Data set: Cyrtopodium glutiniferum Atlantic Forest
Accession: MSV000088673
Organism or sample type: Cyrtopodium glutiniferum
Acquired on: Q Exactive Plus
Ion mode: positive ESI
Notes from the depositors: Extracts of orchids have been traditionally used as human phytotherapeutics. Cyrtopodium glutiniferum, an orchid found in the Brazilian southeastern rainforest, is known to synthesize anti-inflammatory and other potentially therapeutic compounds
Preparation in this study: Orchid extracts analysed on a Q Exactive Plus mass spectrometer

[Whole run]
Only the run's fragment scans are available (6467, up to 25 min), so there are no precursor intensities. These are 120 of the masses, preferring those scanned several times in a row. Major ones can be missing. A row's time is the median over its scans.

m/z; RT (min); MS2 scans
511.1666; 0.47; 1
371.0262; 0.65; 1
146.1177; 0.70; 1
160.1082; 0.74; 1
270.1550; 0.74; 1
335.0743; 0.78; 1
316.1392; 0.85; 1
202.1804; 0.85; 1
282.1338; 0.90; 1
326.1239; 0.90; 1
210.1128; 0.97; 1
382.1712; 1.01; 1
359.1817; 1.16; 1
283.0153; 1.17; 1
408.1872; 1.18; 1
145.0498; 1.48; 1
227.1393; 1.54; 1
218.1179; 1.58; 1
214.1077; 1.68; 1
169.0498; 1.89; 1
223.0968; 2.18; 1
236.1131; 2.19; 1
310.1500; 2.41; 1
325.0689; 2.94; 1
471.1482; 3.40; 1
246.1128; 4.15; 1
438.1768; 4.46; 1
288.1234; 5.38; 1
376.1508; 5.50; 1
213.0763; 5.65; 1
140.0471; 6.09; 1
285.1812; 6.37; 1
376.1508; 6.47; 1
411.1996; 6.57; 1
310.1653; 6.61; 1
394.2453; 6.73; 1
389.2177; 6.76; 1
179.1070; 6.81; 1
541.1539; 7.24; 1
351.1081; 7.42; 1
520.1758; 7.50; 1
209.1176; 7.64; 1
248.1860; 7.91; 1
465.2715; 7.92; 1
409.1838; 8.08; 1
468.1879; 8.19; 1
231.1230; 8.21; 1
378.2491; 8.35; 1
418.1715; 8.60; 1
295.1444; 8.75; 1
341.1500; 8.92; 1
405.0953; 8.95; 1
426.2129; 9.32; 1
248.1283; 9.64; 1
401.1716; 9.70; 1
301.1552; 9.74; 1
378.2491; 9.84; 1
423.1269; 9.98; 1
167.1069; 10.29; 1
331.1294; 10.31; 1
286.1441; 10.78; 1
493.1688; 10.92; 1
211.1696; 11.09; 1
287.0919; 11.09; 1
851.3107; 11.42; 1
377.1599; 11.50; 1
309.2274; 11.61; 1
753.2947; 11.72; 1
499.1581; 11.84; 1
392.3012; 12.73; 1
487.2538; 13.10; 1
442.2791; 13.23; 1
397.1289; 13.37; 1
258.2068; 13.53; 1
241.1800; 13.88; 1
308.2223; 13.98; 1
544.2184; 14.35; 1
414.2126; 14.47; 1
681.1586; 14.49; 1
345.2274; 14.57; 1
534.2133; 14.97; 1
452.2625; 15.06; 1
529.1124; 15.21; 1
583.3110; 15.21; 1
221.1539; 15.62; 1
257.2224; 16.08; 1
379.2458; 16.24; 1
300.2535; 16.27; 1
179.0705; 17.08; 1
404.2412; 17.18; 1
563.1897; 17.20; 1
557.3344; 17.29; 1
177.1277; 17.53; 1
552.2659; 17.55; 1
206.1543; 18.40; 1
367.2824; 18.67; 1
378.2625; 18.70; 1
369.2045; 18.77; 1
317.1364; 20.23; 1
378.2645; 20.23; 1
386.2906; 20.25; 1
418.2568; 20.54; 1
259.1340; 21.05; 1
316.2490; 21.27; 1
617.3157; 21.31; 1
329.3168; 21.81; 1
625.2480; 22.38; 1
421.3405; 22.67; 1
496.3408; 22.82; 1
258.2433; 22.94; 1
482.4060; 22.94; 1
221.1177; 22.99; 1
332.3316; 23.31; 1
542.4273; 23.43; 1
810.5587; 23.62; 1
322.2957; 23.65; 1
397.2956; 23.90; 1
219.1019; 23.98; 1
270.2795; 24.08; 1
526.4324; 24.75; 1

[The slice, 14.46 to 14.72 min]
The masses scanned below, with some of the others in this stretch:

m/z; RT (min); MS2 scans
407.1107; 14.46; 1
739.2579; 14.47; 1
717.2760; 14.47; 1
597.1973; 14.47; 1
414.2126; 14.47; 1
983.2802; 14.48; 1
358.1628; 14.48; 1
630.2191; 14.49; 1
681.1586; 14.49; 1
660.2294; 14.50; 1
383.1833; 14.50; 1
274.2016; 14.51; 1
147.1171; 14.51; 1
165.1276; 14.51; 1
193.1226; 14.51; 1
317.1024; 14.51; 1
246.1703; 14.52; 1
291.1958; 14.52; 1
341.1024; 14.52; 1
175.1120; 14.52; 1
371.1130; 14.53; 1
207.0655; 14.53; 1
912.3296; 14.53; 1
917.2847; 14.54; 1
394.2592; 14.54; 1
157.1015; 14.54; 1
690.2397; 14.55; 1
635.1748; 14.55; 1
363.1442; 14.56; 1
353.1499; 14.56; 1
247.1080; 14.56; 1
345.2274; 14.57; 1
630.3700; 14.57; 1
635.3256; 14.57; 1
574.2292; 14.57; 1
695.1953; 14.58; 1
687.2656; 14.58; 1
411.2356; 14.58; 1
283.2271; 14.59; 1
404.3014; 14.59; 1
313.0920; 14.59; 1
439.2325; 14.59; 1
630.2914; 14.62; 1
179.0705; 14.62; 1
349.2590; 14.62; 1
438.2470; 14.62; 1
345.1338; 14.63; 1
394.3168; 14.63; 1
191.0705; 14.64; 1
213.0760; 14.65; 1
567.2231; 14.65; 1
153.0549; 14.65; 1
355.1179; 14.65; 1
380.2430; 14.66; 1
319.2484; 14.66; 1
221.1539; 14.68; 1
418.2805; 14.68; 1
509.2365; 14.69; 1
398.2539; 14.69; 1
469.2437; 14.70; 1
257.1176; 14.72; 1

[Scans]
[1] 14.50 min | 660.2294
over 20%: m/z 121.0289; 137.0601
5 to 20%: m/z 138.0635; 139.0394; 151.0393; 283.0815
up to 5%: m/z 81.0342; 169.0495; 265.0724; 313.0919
Likely formula C32H34O14 ([M+NH4]+, ion C32H38NO14+).
Assigned peaks: 121.0289 = C7H5O2+; 137.0601 = C8H9O2+; 139.0394 = C7H7O3+; 151.0393 = C8H7O3+

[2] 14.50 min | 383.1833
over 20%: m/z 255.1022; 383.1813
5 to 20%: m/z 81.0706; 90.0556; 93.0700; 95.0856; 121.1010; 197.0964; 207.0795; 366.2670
By mass alone: 95.0856 C7H11+, 93.0700 C7H9+, 90.0556 C3H8NO2+, 81.0706 C6H9+. No confident formula. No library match.

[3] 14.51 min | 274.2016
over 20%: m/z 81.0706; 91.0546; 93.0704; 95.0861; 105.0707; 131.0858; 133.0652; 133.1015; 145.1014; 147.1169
Best ion formula, uncertain: C14H28NO4+.
Assigned peaks: 81.0706 = C6H9+; 91.0546 = C7H7+; 93.0704 = C7H9+; 95.0861 = C7H11+; 105.0707 = C8H9+; 131.0858 = C10H11+; 133.0652 = C9H9O+; 133.1015 = C10H13+; 145.1014 = C11H13+; 147.1169 = C11H15+

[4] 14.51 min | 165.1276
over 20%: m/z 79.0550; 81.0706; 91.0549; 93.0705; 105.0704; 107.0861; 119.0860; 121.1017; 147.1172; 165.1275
Composition C11H17O+; not identified further.
Assigned peaks: 79.0550 = C6H7+; 81.0706 = C6H9+; 91.0549 = C7H7+; 93.0705 = C7H9+; 105.0704 = C8H9+; 107.0861 = C8H11+; 119.0860 = C9H11+; 121.1017 = C9H13+; 147.1172 = C11H15+; 165.1275 = C11H17O+ precursor

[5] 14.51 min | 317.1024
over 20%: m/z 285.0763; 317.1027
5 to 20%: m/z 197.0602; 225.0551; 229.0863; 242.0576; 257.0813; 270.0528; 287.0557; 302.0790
Likely formula C17H16O6 ([M+H]+, ion C17H17O6+).
Assigned peaks: 197.0602 = C13H9O2+; 225.0551 = C14H9O3+; 229.0863 = C14H13O3+; 242.0576 = C14H10O4+•; 257.0813 = C15H13O4+; 270.0528 = C15H10O5+•; 285.0763 = C16H13O5+; 287.0557 = C15H11O6+; 302.0790 = C16H14O6+•; 317.1027 = C17H17O6+ precursor

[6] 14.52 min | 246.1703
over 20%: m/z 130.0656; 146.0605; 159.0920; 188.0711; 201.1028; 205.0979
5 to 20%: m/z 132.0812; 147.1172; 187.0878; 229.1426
Best ion formula, uncertain: C12H24NO4+. Some main peaks are unassigned, so the spectrum may be mixed.

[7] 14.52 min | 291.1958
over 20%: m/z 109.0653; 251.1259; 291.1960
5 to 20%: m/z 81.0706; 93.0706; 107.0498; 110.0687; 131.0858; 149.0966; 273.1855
Composition C18H27O3+; not identified further.
Assigned peaks: 81.0706 = C6H9+; 93.0706 = C7H9+; 107.0498 = C7H7O+; 109.0653 = C7H9O+; 131.0858 = C10H11+; 149.0966 = C10H13O+; 273.1855 = C18H25O2+; 291.1960 = C18H27O3+ precursor

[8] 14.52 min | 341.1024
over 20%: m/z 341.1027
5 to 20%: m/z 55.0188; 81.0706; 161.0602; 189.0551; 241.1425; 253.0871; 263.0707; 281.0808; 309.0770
Composition C19H17O6+; not identified further.
Assigned peaks: 55.0188 = C3H3O+; 81.0706 = C6H9+; 161.0602 = C10H9O2+; 189.0551 = C11H9O3+; 253.0871 = C16H13O3+; 263.0707 = C17H11O3+; 309.0770 = C18H13O5+; 341.1027 = C19H17O6+ precursor

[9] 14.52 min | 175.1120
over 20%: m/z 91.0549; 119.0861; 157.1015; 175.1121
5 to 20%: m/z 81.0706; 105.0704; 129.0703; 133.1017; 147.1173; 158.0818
Composition C12H15O+; not identified further.
Assigned peaks: 81.0706 = C6H9+; 91.0549 = C7H7+; 105.0704 = C8H9+; 119.0861 = C9H11+; 129.0703 = C10H9+; 133.1017 = C10H13+; 147.1173 = C11H15+; 157.1015 = C12H13+; 175.1121 = C12H15O+ precursor

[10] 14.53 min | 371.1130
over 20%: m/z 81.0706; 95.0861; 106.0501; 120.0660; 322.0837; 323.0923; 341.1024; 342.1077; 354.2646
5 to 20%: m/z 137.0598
Likely formula C20H18O7 ([M+H]+, ion C20H19O7+).

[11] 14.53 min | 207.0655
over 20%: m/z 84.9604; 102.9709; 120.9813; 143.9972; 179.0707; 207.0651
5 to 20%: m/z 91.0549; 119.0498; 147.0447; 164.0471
Composition C11H11O4+; not identified further. Some main peaks are unassigned, so the spectrum may be mixed.

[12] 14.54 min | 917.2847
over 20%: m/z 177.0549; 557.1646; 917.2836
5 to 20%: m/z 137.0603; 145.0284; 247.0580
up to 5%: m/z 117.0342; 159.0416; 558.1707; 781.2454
Likely formula C45H50O19 ([M+Na]+, ion C45H50NaO19+). This ion alone may not settle the call.
Assigned peaks: 117.0342 = C8H5O+; 137.0603 = C8H9O2+; 145.0284 = C9H5O2+; 159.0416 = C8H8NaO2+; 177.0549 = C10H9O3+; 247.0580 = C11H12NaO5+; 557.1646 = C26H30NaO12+; 917.2836 = C45H50NaO19+ precursor

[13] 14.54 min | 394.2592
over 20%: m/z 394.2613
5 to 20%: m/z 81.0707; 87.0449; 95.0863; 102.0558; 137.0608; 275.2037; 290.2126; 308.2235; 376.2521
Composition C22H36NO5+; not identified further.
Assigned peaks: 81.0707 = C6H9+; 87.0449 = C4H7O2+; 95.0863 = C7H11+; 102.0558 = C4H8NO2+; 137.0608 = C8H9O2+; 290.2126 = C18H28NO2+; 308.2235 = C18H30NO3+; 394.2613 = C22H36NO5+ precursor

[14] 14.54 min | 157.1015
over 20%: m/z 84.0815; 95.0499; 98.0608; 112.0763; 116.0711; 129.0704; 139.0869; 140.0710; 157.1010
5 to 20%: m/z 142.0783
Precursor loses C2H4 to 129.0704. By mass alone: 129.0704 C10H9+. No confident formula. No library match.

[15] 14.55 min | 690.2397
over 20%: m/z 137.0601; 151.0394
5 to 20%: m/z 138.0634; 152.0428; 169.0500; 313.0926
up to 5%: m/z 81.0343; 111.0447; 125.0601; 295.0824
Likely formula C33H36O15 ([M+NH4]+, ion C33H40NO15+). Class: Tannins.
Assigned peaks: 137.0601 = C8H9O2+; 151.0394 = C8H7O3+; 169.0500 = C8H9O4+; 313.0926 = C14H17O8+

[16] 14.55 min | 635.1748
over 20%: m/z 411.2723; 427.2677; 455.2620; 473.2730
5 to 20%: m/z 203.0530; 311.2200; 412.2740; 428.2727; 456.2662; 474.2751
Composition C31H32NaO13+; not identified further. This ion alone may not settle the call.

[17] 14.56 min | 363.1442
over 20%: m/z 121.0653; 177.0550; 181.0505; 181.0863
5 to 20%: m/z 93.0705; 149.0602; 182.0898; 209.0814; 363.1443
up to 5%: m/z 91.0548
Tentatively 1,2-bis(4-hydroxy-3,5-dimethoxyphenyl)propan-1-one, COc1cc(C(=O)C(C)c2cc(OC)c(O)c(OC)c2)cc(OC)c1O (C19H22O7, [M+H]+).
Assigned peaks: 91.0548 = C7H7+; 93.0705 = C7H9+; 121.0653 = C8H9O+; 149.0602 = C9H9O2+; 177.0550 = C10H9O3+; 181.0505 = C9H9O4+; 181.0863 = C10H13O3+; 209.0814 = C11H13O4+; 363.1443 = C19H23O7+ precursor
Possible structures for C19H22O7 [M+H]+ (probability): 1,2-bis(4-hydroxy-3,5-dimethoxyphenyl)propan-1-one, COc1cc(C(=O)C(C)c2cc(OC)c(O)c(OC)c2)cc(OC)c1O 0.63; other 0.37

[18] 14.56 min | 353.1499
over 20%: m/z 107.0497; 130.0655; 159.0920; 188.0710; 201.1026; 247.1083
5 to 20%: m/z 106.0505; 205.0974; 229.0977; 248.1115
Likely formula C20H20N2O4 ([M+H]+, ion C20H21N2O4+). Class: Carboxylic acids and derivatives.
Assigned peaks: 106.0505 = C3H8NO3+; 107.0497 = C7H7O+; 130.0655 = C9H8N+; 159.0920 = C10H11N2+; 188.0710 = C11H10NO2+; 201.1026 = C12H13N2O+; 205.0974 = C11H13N2O2+; 229.0977 = C13H13N2O2+; 247.1083 = C13H15N2O3+

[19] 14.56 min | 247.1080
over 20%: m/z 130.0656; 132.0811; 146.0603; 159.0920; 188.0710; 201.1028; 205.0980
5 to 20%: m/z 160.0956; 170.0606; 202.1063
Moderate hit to N-Acetyltryptophan, CC(O)=NC(Cc1c[nH]c2ccccc12)C(=O)O; C13H14N2O3 as [M+H]+. The formula is firmer than the structure. Class: Organic acids and derivatives > Carboxylic acids and derivatives.
Assigned peaks: 130.0656 = C9H8N+; 132.0811 = C9H10N+; 146.0603 = C9H8NO+; 159.0920 = C10H11N2+; 170.0606 = C11H8NO+; 188.0710 = C11H10NO2+; 201.1028 = C12H13N2O+; 205.0980 = C11H13N2O2+

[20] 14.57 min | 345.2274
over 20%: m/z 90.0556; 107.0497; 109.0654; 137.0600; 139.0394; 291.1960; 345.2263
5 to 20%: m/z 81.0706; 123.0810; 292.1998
Likely formula C18H32O6 ([M+H]+, ion C18H33O6+).
Assigned peaks: 81.0706 = C6H9+; 107.0497 = C7H7O+; 109.0654 = C7H9O+; 123.0810 = C8H11O+; 137.0600 = C8H9O2+; 139.0394 = C7H7O3+; 291.1960 = C18H27O3+; 345.2263 = C18H33O6+ precursor

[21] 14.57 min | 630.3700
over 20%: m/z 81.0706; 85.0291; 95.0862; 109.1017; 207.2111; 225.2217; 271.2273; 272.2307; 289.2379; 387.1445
Likely formula C28H52O14 ([M+NH4]+, ion C28H56NO14+). This ion alone may not settle the call.
Assigned peaks: 81.0706 = C6H9+; 85.0291 = C4H5O2+; 95.0862 = C7H11+; 109.1017 = C8H13+; 207.2111 = C15H27+; 225.2217 = C15H29O+; 271.2273 = C16H31O3+; 289.2379 = C16H33O4+

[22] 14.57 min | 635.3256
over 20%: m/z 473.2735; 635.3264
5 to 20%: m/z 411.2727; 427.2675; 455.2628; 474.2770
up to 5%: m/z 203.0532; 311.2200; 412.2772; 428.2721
Elutes with scan 21, and together they fit one molecule, C28H52O14, as [M+NH4]+ there and [M+Na]+ here. So this ion is probably C28H52NaO14+.
Assigned peaks: 203.0532 = C6H12NaO6+; 311.2200 = C16H32NaO4+; 411.2727 = C21H40NaO6+; 427.2675 = C21H40NaO7+; 455.2628 = C22H40NaO8+; 473.2735 = C22H42NaO9+; 635.3264 = C28H52NaO14+ precursor
Possible structures for C28H52O14 [M+Na]+ (probability): CC(CCCCCCCCCCCC(CC(=O)O)OC1OC(CO)C(O)C(O)C1O)OC1OC(CO)C(O)C(O)C1O (in silico) 0.06; O=C(O)C(O)CCCCCCCCCCCCCCOC1OC(CO)C(OC2OC(CO)C(O)C(O)C2O)C(O)C1O 0.05; O=C(O)CCCCCCCCCCCCCC(O)COC1OC(CO)C(OC2OC(CO)C(O)C(O)C2O)C(O)C1O 0.04; other 0.85

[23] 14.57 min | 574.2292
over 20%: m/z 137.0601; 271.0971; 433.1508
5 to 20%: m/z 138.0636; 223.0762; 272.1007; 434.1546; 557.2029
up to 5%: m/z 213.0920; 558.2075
Likely formula C29H32O11 ([M+NH4]+, ion C29H36NO11+).
Assigned peaks: 137.0601 = C8H9O2+; 213.0920 = C14H13O2+; 223.0762 = C15H11O2+; 271.0971 = C16H15O4+; 433.1508 = C22H25O9+; 557.2029 = C29H33O11+

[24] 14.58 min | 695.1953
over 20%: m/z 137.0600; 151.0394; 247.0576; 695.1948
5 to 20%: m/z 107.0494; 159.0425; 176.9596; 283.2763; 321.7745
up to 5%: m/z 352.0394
Comes out with scan 15, and together they fit one molecule, C33H36O15, as [M+NH4]+ there and [M+Na]+ here. So this ion is probably C33H36NaO15+.
Assigned peaks: 107.0494 = C7H7O+; 137.0600 = C8H9O2+; 151.0394 = C8H7O3+; 159.0425 = C8H8NaO2+; 695.1948 = C33H36NaO15+ precursor

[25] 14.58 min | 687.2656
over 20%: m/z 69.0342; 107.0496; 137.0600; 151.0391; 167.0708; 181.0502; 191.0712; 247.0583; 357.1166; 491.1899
By mass alone: 107.0496 C7H7O+, 69.0342 C4H5O+. No confident formula. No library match.

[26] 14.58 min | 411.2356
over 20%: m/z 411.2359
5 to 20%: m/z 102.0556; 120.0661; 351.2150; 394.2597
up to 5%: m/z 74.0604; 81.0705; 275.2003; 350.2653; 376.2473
Likely formula C20H36O7 ([M+Na]+, ion C20H36NaO7+).

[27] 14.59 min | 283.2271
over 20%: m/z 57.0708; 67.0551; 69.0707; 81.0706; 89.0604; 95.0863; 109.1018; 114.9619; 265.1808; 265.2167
Likely formula C17H30O3 ([M+H]+, ion C17H31O3+).
Assigned peaks: 57.0708 = C4H9+; 67.0551 = C5H7+; 69.0707 = C5H9+; 81.0706 = C6H9+; 95.0863 = C7H11+; 109.1018 = C8H13+; 265.2167 = C17H29O2+

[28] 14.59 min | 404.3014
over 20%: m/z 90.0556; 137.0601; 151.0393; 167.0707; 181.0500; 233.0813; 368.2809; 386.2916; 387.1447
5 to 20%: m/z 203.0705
Likely formula C21H41NO6 ([M+H]+, ion C21H42NO6+).
Assigned peaks: 90.0556 = C3H8NO2+; 137.0601 = C8H9O2+; 151.0393 = C8H7O3+; 167.0707 = C9H11O3+; 181.0500 = C9H9O4+; 368.2809 = C21H38NO4+; 386.2916 = C21H40NO5+

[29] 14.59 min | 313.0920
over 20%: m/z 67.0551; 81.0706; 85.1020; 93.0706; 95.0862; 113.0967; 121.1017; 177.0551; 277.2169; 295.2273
By mass alone: 121.1017 C9H13+, 113.0967 C7H13O+, 95.0862 C7H11+, 93.0706 C7H9+, 85.1020 C6H13+, 81.0706 C6H9+. No confident formula. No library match.

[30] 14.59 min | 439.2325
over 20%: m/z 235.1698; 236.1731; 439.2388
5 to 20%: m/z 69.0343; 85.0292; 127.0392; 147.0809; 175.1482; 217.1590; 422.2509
By mass alone: 147.0809 C10H11O+, 127.0392 C6H7O3+, 85.0292 C4H5O2+. No confident formula. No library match.

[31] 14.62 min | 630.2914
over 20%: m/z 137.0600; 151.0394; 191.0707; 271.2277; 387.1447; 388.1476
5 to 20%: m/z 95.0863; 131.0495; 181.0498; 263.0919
Likely formula C33H40O11 ([M+NH4]+, ion C33H44NO11+).
Assigned peaks: 95.0863 = C7H11+; 131.0495 = C9H7O+; 137.0600 = C8H9O2+; 151.0394 = C8H7O3+; 181.0498 = C9H9O4+; 191.0707 = C11H11O3+; 263.0919 = C14H15O5+; 271.2277 = C16H31O3+; 387.1447 = C21H23O7+

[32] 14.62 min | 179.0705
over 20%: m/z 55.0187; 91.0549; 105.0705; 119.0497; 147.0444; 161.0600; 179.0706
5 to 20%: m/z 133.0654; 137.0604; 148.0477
[M+H]+ of C10H10O3. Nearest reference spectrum Coniferyl aldehyde, COc1cc(C=CC=O)ccc1O; the fit is partial, so an isomer is as likely. Belongs to Benzenoids / Phenols.
Assigned peaks: 55.0187 = C3H3O+; 91.0549 = C7H7+; 105.0705 = C8H9+; 119.0497 = C8H7O+; 133.0654 = C9H9O+; 137.0604 = C8H9O2+; 147.0444 = C9H7O2+; 161.0600 = C10H9O2+; 179.0706 = C10H11O3+ precursor

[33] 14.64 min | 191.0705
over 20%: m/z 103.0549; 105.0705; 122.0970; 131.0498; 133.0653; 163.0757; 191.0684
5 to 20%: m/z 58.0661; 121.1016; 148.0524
Composition C11H11O3+; not identified further.
Assigned peaks: 103.0549 = C8H7+; 105.0705 = C8H9+; 131.0498 = C9H7O+; 133.0653 = C9H9O+; 148.0524 = C9H8O2+•; 163.0757 = C10H11O2+

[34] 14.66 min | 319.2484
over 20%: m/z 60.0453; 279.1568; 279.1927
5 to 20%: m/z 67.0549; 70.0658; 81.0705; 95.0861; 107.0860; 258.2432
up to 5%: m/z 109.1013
By mass alone: 107.0860 C8H11+, 95.0861 C7H11+, 81.0705 C6H9+, 70.0658 C4H8N+, 67.0549 C5H7+. No confident formula. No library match.

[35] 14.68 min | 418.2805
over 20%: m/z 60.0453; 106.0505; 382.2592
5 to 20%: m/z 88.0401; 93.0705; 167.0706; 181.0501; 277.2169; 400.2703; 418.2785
Likely formula C21H39NO7 ([M+H]+, ion C21H40NO7+).
Assigned peaks: 60.0453 = C2H6NO+; 88.0401 = C3H6NO2+; 93.0705 = C7H9+; 106.0505 = C3H8NO3+; 167.0706 = C9H11O3+; 181.0501 = C9H9O4+; 277.2169 = C18H29O2+; 400.2703 = C21H38NO6+; 418.2785 = C21H40NO7+ precursor

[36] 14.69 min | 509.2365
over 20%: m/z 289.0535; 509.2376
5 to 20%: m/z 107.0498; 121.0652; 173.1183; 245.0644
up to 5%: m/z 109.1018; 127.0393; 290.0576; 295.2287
Likely formula C24H38O10 ([M+Na]+, ion C24H38NaO10+).
Assigned peaks: 107.0498 = C7H7O+; 109.1018 = C8H13+; 121.0652 = C8H9O+; 127.0393 = C6H7O3+; 173.1183 = C9H17O3+; 245.0644 = C8H14NaO7+; 289.0535 = C9H14NaO9+; 295.2287 = C18H31O3+; 509.2376 = C24H38NaO10+ precursor

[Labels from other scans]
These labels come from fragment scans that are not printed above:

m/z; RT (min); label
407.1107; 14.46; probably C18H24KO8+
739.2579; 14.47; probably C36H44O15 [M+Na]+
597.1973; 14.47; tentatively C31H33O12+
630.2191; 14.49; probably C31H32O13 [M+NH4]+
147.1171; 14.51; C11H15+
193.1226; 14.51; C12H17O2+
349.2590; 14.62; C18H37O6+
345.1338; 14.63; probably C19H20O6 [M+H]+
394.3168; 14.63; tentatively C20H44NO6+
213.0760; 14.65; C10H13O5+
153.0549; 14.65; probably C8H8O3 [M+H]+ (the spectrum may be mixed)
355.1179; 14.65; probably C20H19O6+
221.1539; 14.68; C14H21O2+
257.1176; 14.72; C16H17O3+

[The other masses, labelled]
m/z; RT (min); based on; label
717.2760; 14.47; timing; probably [M+H]+ of the molecule that gives 739.2579 (C36H44O15)
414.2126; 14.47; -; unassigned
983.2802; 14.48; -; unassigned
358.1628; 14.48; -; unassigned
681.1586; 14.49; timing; probably [M+K]+ of the molecule that gives 660.2294 (C32H34O14)
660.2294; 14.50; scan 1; probably C32H34O14 [M+NH4]+
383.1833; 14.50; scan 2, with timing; probably [M+K]+ of the molecule that gives 345.2274 (C18H32O6)
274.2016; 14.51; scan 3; tentatively C14H28NO4+
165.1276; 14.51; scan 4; C11H17O+
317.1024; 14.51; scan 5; probably C17H16O6 [M+H]+
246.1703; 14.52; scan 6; tentatively C12H24NO4+ (the spectrum may be mixed)
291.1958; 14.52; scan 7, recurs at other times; C18H27O3+ (perhaps background, or a peak's tail)
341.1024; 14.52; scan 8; C19H17O6+
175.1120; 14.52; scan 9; C12H15O+
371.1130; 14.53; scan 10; probably C20H18O7 [M+H]+
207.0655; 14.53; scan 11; probably C11H11O4+ (the spectrum may be mixed)
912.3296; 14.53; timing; probably [M+NH4]+ of the molecule that gives 917.2847 (C45H50O19)
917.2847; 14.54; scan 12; probably C45H50O19 [M+Na]+
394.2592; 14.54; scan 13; C22H36NO5+
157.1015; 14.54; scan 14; unassigned
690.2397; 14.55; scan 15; probably C33H36O15 [M+NH4]+
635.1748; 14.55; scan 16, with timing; probably [M+Na]+ of the molecule that gives 630.2191 (C31H32O13)
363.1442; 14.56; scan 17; tentatively 1,2-bis(4-hydroxy-3,5-dimethoxyphenyl)propan-1-one, C19H22O7 [M+H]+
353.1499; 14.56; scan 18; probably C20H20N2O4 [M+H]+
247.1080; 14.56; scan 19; tentatively N-Acetyltryptophan or an isomer, C13H14N2O3 [M+H]+
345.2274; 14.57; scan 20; probably C18H32O6 [M+H]+
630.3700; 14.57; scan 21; probably C28H52O14 [M+NH4]+
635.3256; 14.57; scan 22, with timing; probably [M+Na]+ of the molecule that gives 630.3700 (C28H52O14)
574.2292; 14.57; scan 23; probably C29H32O11 [M+NH4]+
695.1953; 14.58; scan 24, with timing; probably [M+Na]+ of the molecule that gives 690.2397 (C33H36O15)
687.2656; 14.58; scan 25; unassigned
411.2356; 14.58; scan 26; probably C20H36O7 [M+Na]+
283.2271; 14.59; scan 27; probably C17H30O3 [M+H]+
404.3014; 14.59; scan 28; probably C21H41NO6 [M+H]+
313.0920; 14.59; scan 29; unassigned
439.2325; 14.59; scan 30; unassigned
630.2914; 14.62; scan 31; probably C33H40O11 [M+NH4]+
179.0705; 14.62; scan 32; tentatively Coniferyl aldehyde or an isomer, C10H10O3 [M+H]+
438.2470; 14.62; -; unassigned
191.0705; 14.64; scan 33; C11H11O3+
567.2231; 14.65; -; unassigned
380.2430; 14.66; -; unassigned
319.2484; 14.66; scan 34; unassigned
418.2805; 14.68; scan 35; probably C21H39NO7 [M+H]+
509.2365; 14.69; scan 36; probably C24H38O10 [M+Na]+
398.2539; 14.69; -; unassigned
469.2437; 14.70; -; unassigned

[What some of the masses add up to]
- At 14.47 min, 2 masses probably come from one molecule, C36H44O15: 739.2579 [M+Na]+ and 717.2760 [M+H]+.
- At 14.49 min, 2 masses probably come from one molecule, C31H32O13: 630.2191 [M+NH4]+ and 635.1748 [M+Na]+.
- At 14.50 min, 2 masses probably come from one molecule, C32H34O14: 660.2294 [M+NH4]+ and 681.1586 [M+K]+.
- At 14.54 min, 2 masses probably come from one molecule, C45H50O19: 917.2847 [M+Na]+ and 912.3296 [M+NH4]+.
- At 14.55 min, 2 masses probably come from one molecule, C33H36O15: 690.2397 [M+NH4]+ and 695.1953 [M+Na]+.
- At 14.57 min, 2 masses probably come from one molecule, C18H32O6: 345.2274 [M+H]+ and 383.1833 [M+K]+.
- At 14.57 min, 2 masses probably come from one molecule, C28H52O14: 630.3700 [M+NH4]+ and 635.3256 [M+Na]+.